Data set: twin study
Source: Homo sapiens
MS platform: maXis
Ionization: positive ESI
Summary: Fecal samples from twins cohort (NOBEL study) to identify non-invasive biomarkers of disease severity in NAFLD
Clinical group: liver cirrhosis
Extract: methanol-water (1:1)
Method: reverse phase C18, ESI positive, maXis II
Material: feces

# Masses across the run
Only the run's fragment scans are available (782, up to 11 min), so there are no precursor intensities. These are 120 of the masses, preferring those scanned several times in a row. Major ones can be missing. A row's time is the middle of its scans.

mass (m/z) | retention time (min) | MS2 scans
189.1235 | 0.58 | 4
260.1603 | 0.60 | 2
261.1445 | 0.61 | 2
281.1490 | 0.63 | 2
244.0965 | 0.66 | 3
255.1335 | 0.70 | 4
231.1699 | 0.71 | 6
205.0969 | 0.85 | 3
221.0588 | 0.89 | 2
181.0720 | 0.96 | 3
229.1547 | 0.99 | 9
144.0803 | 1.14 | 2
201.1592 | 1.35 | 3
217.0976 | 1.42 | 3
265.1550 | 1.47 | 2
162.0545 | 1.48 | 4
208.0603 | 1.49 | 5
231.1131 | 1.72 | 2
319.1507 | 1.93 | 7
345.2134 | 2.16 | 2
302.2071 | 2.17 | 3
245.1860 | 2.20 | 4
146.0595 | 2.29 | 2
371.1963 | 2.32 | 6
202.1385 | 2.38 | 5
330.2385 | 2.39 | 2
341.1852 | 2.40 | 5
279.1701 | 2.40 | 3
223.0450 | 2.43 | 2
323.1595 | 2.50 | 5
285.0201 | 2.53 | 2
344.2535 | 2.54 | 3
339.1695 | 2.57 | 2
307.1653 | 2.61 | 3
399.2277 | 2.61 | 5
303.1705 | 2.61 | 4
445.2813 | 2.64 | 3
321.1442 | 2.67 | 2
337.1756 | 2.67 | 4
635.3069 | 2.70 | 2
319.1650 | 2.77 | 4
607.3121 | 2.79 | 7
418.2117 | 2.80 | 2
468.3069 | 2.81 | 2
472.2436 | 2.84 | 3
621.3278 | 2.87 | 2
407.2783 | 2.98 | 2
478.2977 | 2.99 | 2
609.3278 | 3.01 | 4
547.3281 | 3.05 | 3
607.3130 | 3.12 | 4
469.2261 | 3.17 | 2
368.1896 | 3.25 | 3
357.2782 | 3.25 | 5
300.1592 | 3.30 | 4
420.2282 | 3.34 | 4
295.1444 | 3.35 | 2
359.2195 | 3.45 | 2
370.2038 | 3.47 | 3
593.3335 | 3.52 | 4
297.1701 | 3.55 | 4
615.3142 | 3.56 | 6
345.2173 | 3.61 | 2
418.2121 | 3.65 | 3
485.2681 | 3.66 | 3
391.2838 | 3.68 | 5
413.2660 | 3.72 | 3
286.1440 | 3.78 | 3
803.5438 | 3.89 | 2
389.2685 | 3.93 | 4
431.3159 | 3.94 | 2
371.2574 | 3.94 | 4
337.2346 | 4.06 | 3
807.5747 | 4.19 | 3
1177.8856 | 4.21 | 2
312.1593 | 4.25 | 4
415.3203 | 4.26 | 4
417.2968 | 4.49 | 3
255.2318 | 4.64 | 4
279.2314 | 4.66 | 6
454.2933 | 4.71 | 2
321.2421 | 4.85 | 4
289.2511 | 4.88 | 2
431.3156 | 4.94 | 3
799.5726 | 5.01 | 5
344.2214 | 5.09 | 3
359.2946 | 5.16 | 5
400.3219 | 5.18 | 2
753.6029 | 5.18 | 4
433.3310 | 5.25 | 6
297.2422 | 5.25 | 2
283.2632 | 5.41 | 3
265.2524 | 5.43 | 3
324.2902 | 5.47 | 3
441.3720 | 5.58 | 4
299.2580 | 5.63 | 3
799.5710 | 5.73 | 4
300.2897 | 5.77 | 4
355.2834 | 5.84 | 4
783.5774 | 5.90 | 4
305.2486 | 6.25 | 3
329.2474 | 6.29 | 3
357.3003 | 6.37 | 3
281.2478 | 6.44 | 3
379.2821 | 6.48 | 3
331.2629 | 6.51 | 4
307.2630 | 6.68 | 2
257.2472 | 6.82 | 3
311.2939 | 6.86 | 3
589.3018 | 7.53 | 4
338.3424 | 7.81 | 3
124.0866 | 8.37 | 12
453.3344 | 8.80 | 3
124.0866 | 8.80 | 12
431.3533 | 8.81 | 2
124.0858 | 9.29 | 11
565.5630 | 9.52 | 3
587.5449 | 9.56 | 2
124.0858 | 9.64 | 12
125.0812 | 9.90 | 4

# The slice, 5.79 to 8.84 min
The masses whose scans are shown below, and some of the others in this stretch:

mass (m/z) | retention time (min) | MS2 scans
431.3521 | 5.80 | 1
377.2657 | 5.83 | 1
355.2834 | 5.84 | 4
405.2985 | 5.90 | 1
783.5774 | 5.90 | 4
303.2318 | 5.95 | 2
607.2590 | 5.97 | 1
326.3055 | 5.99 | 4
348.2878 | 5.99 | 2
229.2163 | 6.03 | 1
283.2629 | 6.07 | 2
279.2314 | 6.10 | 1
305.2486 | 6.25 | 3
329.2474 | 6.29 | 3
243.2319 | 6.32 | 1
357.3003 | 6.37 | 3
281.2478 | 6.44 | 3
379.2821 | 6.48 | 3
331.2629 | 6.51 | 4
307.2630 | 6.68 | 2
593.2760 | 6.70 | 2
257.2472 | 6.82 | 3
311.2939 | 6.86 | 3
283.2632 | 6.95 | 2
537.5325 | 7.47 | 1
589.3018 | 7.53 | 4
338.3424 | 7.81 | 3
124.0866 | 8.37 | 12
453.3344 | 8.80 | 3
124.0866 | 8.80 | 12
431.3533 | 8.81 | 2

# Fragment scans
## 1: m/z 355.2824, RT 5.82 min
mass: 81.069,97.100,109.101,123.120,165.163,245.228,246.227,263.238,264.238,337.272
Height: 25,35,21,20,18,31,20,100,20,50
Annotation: Ion formula probably C21H39O4+.

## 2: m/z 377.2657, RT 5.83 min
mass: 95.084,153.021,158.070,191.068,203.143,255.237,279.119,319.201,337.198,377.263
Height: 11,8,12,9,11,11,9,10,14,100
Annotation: Ion formula probably C21H38NaO4+. This scan alone may not settle the call.

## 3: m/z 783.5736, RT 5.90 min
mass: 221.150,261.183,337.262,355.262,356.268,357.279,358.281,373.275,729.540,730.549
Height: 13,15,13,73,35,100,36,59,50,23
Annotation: Ion C48H79O8+, likely [M+H]+ of C48H78O8; structure open. This scan alone may not settle the call.
Structure candidates for C48H78O8 [M+H]+, most likely first:
- CC(CCC(=O)O)C1CCC2C3C(O)CC4CC(OC(=O)CCC(C)C5CCC6C7C(O)CC8CC(O)CCC8(C)C7CC(O)C56C)CCC4(C)C3CCC12C, p=31%
- CC(CCC(=O)OC1CCC2(C)C(C1)CC(O)C1C2CC(O)C2(C)C(C(C)CCC(=O)O)CCC12)C1CCC2C3CCC4CC(O)CCC4(C)C3CC(O)C12C, p=8%
- CC(CCC(=O)OC1CCC2(C)C(C1)CC(O)C1C2CC(O)C2(C)C(C(C)CCC(=O)O)CCC12)C1CCC2C3C(O)CC4CC(O)CCC4(C)C3CCC12C, p=5%
- not listed, p=56%

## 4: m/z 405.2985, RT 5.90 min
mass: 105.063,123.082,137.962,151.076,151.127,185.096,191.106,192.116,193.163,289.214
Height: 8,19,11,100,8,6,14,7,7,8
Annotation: Composition C25H41O4+; not identified further. This scan alone may not settle the call.

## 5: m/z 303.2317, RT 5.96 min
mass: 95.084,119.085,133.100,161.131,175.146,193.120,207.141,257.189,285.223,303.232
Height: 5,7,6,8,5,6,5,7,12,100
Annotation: Composition C20H31O2+; not identified further. This scan alone may not settle the call.

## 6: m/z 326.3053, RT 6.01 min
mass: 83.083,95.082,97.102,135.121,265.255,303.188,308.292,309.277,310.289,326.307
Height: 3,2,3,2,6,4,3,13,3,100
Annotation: Ion C20H40NO2+, likely [M+H]+ of C20H39NO2; structure open.

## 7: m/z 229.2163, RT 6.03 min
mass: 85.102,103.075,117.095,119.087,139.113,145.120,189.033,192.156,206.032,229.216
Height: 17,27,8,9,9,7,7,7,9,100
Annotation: Ion C14H29O2+, likely [M+H]+ of C14H28O2; structure open.

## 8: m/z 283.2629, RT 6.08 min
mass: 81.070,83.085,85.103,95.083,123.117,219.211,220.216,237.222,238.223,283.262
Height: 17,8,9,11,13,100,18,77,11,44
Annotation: Ion C18H35O2+, likely [M+H]+ of C18H34O2; structure open. Likely class: Fatty Acyls.

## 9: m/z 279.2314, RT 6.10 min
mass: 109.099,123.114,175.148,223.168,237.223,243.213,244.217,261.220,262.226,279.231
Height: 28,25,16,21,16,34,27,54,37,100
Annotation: Composition C18H31O2+; not identified further.

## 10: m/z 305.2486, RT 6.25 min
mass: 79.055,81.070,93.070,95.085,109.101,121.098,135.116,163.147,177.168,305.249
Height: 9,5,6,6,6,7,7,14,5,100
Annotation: Fragments with one fitting formula: 135.116 C10H15+, 109.101 C8H13+, 95.085 C7H11+, 93.070 C7H9+, 81.070 C6H9+.

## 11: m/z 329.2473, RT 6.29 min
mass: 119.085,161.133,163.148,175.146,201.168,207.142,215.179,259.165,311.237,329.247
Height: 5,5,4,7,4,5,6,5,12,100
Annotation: A weak lead: FA 22:6, C22H32O2, [M+H]+.

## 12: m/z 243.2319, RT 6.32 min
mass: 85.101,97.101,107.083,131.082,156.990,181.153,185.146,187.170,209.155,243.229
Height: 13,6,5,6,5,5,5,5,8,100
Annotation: Fragments with one fitting formula: 97.101 C7H13+, 85.101 C6H13+.

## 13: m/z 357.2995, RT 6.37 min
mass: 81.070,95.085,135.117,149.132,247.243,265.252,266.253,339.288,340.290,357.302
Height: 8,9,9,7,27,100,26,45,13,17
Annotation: Tentative: MG 18:1 (C21H40O4, [M+H]+). The chain is known only by its carbons and double bonds. (monoacylglycerol)

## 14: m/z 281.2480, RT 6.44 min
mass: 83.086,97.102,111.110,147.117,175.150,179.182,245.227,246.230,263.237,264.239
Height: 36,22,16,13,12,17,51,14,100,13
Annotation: Composition C18H33O2+; not identified further.

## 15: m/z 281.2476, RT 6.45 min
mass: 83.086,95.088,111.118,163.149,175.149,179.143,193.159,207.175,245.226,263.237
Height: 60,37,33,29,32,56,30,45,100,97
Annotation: Composition C18H33O2+; not identified further.

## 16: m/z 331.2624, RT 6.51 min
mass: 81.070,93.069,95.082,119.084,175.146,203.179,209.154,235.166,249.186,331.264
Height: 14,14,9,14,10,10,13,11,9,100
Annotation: Composition C22H35O2+; not identified further. This scan alone may not settle the call.

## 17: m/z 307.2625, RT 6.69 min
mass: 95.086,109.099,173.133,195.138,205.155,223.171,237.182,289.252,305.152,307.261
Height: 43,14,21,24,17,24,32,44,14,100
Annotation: Ion formula probably C20H35O2+. This scan alone may not settle the call.

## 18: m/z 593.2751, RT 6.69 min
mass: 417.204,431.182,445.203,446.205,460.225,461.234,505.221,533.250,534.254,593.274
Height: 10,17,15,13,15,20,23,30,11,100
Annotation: Ion formula probably C35H37N4O5+. Likely class: Tetrapyrroles and derivatives.

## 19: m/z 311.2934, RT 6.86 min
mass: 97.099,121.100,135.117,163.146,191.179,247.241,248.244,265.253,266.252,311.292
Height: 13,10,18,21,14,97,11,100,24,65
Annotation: Ion C20H39O2+, likely [M+H]+ of C20H38O2; structure open.

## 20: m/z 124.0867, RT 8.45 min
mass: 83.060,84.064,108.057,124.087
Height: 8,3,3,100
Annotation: Composition C6H10N3+; not identified further.

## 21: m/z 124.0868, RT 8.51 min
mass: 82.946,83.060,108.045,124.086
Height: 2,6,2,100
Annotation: Composition C6H10N3+; not identified further.

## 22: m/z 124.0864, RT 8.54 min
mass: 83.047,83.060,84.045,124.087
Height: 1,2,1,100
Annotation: Composition C6H10N3+; not identified further.

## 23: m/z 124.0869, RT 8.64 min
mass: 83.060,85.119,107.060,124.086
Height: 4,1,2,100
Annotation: Composition C6H10N3+; not identified further.

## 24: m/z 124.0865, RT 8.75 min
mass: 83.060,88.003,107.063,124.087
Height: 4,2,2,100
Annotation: Composition C6H10N3+; not identified further.

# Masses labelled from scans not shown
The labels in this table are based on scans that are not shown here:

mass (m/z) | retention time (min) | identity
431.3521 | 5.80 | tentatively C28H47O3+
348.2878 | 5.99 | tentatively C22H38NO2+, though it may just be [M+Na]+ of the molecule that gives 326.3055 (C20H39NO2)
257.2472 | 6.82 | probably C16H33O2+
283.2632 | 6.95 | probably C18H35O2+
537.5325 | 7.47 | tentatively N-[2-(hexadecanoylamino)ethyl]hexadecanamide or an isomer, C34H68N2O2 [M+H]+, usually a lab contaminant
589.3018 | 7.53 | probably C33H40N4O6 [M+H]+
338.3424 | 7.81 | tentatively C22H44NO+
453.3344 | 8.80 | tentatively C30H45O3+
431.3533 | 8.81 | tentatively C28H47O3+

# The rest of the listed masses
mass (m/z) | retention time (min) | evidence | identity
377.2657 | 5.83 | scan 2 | tentatively C21H38NaO4+
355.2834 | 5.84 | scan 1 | tentatively C21H39O4+
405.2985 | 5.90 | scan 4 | probably C25H41O4+
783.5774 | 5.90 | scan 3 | probably C48H78O8 [M+H]+
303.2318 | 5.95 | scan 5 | probably C20H31O2+
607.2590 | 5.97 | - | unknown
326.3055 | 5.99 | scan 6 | probably C20H39NO2 [M+H]+
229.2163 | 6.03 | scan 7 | probably C14H28O2 [M+H]+
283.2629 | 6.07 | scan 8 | probably C18H34O2 [M+H]+
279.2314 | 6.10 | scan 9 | probably C18H31O2+
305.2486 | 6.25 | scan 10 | unknown
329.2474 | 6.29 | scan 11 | tentatively FA 22:6, C22H32O2 [M+H]+
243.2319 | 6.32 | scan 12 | unknown
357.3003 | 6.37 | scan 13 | tentatively MG 18:1 or an isomer, C21H40O4 [M+H]+
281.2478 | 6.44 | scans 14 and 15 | C18H33O2+
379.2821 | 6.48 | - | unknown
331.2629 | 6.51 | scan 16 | probably C22H35O2+
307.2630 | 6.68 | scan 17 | tentatively C20H35O2+
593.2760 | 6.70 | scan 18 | tentatively C35H37N4O5+
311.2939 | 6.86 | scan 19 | probably C20H38O2 [M+H]+
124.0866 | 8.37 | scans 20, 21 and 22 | C6H10N3+
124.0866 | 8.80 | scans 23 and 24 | C6H10N3+